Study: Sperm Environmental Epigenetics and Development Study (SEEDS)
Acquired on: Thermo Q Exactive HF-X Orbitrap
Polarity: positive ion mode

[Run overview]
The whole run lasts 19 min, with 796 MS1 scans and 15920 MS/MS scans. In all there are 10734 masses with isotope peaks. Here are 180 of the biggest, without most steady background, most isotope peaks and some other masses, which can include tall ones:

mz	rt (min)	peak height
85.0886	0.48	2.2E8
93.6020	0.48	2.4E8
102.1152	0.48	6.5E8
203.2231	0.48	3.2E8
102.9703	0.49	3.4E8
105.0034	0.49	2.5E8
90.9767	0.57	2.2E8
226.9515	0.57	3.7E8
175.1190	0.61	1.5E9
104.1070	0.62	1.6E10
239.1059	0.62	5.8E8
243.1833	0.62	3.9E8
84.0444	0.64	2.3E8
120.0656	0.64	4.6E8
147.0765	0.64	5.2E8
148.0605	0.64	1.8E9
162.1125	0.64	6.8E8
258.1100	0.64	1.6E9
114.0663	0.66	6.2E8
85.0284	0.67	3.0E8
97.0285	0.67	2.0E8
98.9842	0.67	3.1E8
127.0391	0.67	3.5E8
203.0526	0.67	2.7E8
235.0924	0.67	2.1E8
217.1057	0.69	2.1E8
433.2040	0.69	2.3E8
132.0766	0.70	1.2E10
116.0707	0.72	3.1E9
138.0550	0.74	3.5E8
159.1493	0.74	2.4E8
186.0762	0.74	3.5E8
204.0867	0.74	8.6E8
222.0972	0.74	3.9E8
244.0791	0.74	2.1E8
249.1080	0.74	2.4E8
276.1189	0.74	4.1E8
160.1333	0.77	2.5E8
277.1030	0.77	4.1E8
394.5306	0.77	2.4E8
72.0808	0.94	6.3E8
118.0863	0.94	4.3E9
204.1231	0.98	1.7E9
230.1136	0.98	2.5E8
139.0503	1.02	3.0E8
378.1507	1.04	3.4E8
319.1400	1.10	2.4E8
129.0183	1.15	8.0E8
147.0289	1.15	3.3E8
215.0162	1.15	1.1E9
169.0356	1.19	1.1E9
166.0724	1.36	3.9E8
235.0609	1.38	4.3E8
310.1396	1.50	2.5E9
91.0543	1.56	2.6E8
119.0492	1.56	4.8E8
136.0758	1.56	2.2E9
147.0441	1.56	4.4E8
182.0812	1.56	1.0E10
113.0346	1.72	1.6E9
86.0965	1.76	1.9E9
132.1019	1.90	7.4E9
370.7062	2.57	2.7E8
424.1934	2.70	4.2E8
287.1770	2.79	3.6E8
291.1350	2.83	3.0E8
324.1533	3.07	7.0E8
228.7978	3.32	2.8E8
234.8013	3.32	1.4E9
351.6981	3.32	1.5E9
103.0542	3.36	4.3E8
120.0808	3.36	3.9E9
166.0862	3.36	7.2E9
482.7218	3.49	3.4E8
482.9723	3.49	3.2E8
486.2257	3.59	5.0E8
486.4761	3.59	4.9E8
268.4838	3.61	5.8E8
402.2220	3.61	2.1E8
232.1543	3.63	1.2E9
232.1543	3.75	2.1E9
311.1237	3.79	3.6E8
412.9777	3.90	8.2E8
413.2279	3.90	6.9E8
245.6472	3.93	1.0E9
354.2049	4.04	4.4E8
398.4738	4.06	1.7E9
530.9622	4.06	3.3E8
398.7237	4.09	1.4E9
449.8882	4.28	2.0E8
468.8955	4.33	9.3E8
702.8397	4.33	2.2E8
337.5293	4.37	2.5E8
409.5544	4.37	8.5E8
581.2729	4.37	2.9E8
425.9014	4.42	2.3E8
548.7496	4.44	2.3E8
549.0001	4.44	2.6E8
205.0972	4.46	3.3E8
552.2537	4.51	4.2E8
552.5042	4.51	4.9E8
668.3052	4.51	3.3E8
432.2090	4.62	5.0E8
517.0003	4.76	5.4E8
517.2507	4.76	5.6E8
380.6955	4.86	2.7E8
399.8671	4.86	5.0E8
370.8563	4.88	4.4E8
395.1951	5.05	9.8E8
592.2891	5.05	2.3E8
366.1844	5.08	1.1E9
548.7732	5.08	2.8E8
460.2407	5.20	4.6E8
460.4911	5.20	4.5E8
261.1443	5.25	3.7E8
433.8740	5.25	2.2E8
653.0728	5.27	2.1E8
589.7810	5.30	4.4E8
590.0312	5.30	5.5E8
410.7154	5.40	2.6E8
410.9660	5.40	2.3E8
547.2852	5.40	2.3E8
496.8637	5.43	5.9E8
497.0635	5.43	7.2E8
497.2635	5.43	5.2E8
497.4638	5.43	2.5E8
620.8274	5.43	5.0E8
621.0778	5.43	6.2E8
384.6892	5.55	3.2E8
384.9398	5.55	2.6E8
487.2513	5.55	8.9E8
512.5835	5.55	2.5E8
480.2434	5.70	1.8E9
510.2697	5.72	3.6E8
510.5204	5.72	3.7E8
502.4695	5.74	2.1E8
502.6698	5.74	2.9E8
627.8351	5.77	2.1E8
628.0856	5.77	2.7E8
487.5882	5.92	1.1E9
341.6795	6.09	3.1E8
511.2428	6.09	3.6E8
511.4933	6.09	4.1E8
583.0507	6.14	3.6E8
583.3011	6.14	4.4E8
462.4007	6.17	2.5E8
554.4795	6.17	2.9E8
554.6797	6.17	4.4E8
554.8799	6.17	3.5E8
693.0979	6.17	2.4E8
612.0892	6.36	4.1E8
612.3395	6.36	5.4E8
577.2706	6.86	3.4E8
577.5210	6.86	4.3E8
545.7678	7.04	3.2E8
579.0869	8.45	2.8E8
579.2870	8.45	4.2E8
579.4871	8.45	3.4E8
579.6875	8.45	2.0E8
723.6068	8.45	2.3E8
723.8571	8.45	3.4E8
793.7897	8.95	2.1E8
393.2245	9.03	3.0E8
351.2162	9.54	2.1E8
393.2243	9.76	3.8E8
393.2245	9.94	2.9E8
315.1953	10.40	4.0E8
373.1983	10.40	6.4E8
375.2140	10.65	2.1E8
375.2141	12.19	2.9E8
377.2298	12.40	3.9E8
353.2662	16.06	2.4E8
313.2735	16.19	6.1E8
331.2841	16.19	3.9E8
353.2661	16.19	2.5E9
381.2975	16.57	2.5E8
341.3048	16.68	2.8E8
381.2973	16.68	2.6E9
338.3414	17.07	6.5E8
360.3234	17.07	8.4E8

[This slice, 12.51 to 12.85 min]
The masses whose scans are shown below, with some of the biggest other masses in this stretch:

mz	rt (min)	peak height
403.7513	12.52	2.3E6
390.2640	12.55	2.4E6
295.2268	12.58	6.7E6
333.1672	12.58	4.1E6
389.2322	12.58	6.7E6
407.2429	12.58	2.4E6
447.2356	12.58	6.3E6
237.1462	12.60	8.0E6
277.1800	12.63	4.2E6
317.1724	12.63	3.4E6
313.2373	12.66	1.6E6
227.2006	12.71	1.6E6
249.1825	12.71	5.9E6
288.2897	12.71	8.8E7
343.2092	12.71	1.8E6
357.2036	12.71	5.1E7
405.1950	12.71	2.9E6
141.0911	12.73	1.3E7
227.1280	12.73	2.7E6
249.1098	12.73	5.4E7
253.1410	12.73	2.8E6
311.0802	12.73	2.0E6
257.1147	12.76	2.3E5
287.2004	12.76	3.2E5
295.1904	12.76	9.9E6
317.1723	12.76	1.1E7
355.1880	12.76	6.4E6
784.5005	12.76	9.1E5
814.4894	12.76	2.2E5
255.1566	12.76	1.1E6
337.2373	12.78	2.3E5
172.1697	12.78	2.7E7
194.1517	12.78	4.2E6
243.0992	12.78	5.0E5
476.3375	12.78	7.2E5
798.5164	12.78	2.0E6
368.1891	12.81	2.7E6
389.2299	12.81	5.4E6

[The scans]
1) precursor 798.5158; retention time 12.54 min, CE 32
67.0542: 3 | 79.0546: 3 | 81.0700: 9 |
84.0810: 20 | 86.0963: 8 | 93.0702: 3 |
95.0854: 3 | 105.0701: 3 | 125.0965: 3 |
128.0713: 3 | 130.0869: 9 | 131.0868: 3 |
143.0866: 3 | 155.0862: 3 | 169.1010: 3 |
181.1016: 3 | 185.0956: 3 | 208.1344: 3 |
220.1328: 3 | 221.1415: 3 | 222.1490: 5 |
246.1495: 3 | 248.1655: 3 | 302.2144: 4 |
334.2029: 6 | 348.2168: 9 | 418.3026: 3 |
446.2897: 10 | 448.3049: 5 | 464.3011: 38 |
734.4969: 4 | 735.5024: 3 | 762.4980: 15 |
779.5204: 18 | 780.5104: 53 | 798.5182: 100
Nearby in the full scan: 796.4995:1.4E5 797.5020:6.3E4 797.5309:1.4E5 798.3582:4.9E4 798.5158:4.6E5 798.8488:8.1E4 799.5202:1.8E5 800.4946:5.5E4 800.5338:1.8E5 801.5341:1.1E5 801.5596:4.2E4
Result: Small ions: 155.0862 C12H11+, 130.0869 C6H12NO2+, 86.0963 C5H12N+, 84.0810 C5H10N+, 81.0700 C6H9+. Commonly read as 86.0963 (leucine or isoleucine immonium), 84.0810 (lysine or pipecolate immonium), though other structures fit.

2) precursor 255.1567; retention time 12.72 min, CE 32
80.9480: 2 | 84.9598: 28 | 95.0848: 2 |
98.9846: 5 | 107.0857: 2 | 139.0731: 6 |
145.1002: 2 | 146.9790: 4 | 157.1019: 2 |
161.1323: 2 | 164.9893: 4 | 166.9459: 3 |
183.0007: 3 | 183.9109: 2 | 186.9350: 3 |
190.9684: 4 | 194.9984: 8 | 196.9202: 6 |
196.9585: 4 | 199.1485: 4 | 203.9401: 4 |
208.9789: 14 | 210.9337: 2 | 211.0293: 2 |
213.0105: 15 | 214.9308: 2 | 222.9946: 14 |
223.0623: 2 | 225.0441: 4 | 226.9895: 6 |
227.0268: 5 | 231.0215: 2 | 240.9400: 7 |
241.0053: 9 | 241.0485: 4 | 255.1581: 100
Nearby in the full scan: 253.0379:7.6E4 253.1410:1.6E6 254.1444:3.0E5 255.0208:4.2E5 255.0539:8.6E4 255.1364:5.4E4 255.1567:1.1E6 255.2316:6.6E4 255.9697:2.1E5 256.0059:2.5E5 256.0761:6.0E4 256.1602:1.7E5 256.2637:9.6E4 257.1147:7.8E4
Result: Not annotated.

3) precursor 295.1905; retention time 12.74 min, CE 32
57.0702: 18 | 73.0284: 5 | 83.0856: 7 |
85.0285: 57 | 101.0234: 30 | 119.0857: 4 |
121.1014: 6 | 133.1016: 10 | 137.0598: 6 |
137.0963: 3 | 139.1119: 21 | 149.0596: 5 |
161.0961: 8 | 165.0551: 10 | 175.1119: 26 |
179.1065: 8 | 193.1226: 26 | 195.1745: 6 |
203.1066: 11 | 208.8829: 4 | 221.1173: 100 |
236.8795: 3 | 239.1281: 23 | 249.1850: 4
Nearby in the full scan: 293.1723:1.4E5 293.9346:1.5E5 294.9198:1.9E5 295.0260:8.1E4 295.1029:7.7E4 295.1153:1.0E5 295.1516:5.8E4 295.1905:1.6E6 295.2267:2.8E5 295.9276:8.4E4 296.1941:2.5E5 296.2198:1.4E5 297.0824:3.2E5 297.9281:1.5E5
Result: Peaks explained: 239.1281 C13H19O4+, 221.1173 C13H17O3+, 193.1226 C12H17O2+, 175.1119 C12H15O+, 101.0234 C4H5O3+, 85.0285 C4H5O2+. Ion C17H27O4+, likely [M+H]+ of C17H26O4; structure open.

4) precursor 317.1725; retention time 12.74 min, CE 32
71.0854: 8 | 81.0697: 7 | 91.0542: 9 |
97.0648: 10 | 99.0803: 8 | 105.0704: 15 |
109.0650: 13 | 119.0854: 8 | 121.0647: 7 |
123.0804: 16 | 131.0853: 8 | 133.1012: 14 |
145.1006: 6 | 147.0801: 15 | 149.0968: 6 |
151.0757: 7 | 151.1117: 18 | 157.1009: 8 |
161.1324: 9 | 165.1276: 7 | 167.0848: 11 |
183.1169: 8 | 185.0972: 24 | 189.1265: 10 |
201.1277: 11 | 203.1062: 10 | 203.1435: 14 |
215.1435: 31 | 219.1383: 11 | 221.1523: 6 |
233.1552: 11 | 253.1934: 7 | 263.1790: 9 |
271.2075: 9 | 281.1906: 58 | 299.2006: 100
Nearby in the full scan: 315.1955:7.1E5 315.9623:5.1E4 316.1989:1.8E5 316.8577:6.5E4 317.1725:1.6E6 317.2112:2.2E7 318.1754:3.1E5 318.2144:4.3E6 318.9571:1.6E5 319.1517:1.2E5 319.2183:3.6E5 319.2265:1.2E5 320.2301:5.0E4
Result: Comes out with scan 3, and together they fit one molecule, C17H26O4, as [M+H]+ there and [M+Na]+ here. So this ion is probably C17H26NaO4+.

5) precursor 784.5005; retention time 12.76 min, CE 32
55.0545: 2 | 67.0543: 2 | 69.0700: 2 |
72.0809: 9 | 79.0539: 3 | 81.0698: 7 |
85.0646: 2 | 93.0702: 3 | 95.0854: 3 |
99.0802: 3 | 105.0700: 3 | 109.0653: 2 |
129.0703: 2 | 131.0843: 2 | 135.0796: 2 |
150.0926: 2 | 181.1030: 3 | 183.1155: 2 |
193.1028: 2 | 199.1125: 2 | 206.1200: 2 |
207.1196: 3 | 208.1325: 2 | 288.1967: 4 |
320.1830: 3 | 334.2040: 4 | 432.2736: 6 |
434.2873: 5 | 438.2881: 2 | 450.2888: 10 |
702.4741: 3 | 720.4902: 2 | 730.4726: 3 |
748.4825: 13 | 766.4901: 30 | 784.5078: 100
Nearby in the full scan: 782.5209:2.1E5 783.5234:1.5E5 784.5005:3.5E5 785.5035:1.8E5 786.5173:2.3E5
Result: Neutral losses: H2O to 766.4901. Small ions: 105.0700 C8H9+, 95.0854 C7H11+, 93.0702 C7H9+, 81.0698 C6H9+, 72.0809 C4H10N+.

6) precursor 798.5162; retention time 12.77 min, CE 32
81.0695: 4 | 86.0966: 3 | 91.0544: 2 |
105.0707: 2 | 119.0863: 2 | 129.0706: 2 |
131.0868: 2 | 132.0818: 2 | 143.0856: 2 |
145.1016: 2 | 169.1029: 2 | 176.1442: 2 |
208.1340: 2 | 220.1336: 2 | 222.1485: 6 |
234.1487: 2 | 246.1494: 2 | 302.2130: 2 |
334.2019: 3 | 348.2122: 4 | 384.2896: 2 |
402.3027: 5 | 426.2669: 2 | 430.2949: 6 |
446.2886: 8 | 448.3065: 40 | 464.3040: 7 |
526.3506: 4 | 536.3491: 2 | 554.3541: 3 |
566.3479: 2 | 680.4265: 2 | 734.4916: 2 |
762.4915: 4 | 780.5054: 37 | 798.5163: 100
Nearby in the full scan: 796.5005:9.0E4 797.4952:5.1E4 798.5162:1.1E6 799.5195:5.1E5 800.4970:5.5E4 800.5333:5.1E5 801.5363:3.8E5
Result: Neutral losses: H2O to 780.5054. Small ions: 145.1016 C11H13+, 143.0856 C11H11+, 86.0966 C5H12N+, 81.0695 C6H9+.

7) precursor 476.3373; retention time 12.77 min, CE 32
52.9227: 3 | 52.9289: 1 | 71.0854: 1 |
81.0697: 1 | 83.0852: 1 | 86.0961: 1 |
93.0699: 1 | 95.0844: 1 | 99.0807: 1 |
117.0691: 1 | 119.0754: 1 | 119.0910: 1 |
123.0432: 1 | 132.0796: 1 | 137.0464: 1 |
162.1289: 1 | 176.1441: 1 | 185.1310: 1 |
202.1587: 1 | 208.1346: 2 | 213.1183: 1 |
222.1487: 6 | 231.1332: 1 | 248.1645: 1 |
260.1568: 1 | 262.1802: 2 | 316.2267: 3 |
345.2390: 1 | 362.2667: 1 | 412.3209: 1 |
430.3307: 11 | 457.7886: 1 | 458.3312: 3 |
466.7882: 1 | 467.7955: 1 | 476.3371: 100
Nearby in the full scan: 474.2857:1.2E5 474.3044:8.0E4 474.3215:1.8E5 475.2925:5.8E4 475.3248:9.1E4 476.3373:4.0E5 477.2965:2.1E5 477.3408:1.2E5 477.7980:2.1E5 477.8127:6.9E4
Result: Peaks explained: 430.3307 C27H44NO3+, 222.1487 C13H20NO2+. Ion formula C28H46NO5+; adduct and structure open.

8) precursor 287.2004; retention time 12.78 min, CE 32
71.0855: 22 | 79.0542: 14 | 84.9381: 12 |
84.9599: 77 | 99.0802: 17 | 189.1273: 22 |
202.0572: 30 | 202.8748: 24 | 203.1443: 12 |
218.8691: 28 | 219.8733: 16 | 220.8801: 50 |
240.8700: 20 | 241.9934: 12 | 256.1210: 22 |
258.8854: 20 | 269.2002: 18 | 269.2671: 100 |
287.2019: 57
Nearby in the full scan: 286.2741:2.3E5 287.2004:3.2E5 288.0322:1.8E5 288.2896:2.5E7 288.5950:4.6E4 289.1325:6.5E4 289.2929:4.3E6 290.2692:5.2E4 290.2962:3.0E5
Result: Ion formula C19H27O2+; adduct and structure open. A better scan would help confirm this. Some main peaks are unassigned, so the spectrum may be mixed.

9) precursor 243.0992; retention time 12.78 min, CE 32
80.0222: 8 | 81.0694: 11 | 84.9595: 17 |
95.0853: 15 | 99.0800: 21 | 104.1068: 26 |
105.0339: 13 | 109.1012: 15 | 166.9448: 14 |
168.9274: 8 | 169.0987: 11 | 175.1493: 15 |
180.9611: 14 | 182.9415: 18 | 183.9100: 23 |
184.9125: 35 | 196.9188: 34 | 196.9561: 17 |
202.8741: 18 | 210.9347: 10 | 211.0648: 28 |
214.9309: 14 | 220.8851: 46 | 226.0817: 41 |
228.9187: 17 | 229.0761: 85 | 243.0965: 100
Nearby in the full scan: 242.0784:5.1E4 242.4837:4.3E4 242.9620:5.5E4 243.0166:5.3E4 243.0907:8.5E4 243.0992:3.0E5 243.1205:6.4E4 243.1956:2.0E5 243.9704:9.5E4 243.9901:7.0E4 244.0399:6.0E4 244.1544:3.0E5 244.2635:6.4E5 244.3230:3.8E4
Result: Small ions: 109.1012 C8H13+, 104.1068 C5H14NO+, 95.0853 C7H11+, 81.0694 C6H9+. Commonly read as 104.1068 (choline), though other structures fit. The spectrum may be mixed.

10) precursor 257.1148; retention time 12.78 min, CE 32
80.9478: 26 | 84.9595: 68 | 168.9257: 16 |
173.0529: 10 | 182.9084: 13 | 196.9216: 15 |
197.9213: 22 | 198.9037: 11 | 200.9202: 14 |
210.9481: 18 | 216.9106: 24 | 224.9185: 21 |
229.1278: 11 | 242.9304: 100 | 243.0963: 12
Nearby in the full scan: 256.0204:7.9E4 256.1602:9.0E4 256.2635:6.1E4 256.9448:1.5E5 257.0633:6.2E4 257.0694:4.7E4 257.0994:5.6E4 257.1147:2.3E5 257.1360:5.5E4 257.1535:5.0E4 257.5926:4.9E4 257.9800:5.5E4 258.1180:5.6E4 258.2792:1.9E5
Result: Reads as inorganic or metal-containing ion. The spectrum may be mixed.

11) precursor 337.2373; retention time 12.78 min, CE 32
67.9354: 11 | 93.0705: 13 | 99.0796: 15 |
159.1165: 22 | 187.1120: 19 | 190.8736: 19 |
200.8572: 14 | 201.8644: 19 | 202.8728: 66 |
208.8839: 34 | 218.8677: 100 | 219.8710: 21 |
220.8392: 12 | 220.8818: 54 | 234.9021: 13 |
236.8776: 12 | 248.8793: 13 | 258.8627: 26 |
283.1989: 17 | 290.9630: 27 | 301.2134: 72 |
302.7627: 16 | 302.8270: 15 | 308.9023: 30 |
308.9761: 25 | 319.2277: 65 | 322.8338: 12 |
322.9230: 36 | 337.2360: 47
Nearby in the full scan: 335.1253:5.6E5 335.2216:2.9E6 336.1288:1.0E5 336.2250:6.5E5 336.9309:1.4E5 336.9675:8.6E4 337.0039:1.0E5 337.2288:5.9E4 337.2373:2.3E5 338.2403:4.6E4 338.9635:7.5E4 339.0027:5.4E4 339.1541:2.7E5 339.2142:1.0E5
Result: Neutral losses: H2O to 319.2277. Ion C20H33O4+, likely [M+H]+ of C20H32O4; structure open. Some main peaks are unassigned, so the spectrum may be mixed. The spectrum may be mixed.

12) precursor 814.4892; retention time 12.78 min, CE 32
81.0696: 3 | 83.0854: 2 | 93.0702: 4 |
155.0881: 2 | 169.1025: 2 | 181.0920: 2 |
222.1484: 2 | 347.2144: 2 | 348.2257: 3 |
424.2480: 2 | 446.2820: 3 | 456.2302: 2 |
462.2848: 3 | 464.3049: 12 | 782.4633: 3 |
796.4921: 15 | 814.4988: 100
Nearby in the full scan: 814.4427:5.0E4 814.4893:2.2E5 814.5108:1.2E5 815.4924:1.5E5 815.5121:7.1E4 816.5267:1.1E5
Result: Neutral losses: CH4O to 782.4633. Small ions: 93.0702 C7H9+, 83.0854 C6H11+, 81.0696 C6H9+.

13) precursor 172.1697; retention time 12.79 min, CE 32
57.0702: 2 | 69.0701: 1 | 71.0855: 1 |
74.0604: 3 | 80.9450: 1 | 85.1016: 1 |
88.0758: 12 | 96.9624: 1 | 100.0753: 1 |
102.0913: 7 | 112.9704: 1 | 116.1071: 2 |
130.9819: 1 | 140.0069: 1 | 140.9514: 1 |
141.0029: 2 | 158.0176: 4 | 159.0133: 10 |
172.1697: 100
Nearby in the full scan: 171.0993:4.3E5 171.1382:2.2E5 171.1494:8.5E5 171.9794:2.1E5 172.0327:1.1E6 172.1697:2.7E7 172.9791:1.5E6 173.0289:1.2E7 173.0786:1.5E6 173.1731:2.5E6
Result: Neutral losses: C4H8 to 116.1071. Peaks explained: 102.0913 C5H12NO+, 88.0758 C4H10NO+, 74.0604 C3H8NO+. Tentatively Decanamide, CCCCCCCCCC(N)=O (C10H21NO, [M+H]+).
Ranked candidates for C10H21NO [M+H]+:
0.53 Decanamide, CCCCCCCCCC(N)=O
0.47 something else

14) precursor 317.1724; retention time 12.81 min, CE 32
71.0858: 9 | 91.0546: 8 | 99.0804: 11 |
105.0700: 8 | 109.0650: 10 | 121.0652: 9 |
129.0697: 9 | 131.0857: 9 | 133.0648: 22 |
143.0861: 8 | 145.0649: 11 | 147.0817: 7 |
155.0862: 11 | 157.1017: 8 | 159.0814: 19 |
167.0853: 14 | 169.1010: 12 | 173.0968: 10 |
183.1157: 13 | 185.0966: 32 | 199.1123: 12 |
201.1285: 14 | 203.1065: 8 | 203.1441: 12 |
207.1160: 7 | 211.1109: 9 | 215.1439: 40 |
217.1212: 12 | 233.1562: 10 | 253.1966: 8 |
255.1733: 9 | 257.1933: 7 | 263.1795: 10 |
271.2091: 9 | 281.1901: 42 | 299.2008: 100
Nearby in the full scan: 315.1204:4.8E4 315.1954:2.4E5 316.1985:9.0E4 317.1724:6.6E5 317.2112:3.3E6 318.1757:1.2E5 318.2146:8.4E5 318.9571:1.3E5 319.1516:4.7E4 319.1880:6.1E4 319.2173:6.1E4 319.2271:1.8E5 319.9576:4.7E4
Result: Comes out with scan 3, and together they fit one molecule, C17H26O4, as [M+H]+ there and [M+Na]+ here. So this ion is probably C17H26NaO4+.

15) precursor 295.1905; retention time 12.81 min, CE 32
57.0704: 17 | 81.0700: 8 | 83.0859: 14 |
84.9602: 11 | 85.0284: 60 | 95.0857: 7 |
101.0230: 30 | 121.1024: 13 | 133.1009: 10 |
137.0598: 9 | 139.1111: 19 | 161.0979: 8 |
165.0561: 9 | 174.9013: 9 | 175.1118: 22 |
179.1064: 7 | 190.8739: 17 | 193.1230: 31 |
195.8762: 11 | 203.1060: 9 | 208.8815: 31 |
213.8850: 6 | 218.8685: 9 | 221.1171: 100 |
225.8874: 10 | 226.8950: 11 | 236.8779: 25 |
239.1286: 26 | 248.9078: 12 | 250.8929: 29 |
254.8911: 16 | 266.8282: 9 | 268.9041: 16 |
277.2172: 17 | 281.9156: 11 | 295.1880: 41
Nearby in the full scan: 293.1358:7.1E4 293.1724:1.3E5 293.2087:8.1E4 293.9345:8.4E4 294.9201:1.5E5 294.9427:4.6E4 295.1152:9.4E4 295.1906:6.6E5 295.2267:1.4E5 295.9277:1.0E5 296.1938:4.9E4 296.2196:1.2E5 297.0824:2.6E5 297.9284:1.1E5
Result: Neutral losses: C4H8 to 239.1286. Peaks explained: 221.1171 C13H17O3+, 193.1230 C12H17O2+, 101.0230 C4H5O3+, 85.0284 C4H5O2+. Ion C17H27O4+, likely [M+H]+ of C17H26O4; structure open.

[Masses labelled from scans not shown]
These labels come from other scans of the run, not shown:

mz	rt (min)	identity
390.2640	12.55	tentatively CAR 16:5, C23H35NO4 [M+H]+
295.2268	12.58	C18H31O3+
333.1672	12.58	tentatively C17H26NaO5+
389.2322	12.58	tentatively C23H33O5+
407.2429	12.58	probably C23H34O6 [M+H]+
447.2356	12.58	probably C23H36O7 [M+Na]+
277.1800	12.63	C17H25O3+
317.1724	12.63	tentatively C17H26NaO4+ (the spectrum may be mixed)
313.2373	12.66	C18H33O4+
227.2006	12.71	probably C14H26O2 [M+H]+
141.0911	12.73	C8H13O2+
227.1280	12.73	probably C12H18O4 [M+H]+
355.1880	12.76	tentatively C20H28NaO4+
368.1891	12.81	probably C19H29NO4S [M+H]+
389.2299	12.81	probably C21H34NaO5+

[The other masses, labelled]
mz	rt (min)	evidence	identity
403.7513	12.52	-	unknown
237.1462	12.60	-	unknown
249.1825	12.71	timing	probably [M+Na]+ of the molecule that gives 227.2006 (C14H26O2)
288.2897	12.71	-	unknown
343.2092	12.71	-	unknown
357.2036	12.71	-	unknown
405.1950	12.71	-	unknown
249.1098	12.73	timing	probably [M+Na]+ of the molecule that gives 227.1280 (C12H18O4)
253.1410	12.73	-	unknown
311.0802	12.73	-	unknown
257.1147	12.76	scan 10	probably an inorganic or metal-containing ion
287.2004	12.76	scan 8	probably C19H27O2+ (the spectrum may be mixed)
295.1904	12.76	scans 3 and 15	probably C17H26O4 [M+H]+
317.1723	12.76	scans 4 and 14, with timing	probably [M+Na]+ of the molecule that gives 295.1904 (C17H26O4)
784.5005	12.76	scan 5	unknown
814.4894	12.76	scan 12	unknown
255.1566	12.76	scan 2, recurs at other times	unknown (perhaps background, or a peak's tail)
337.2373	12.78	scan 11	probably C20H32O4 [M+H]+ (the spectrum may be mixed)
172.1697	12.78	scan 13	tentatively Decanamide, C10H21NO [M+H]+
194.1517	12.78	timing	probably [M+Na]+ of the molecule that gives 172.1697 (tentatively Decanamide)
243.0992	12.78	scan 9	unknown
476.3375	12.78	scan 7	C28H46NO5+
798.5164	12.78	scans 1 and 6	unknown

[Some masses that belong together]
- At 12.71 min, 2 masses probably come from one molecule, C14H26O2: 227.2006 [M+H]+ and 249.1825 [M+Na]+.
- At 12.73 min, 2 masses probably come from one molecule, C12H18O4: 227.1280 [M+H]+ and 249.1098 [M+Na]+.
- At 12.76 min, 2 masses probably come from one molecule, C17H26O4: 295.1904 [M+H]+ and 317.1723 [M+Na]+.
- At 12.78 min, 2 masses probably come from one molecule, tentatively Decanamide (C10H21NO): 172.1697 [M+H]+ and 194.1517 [M+Na]+.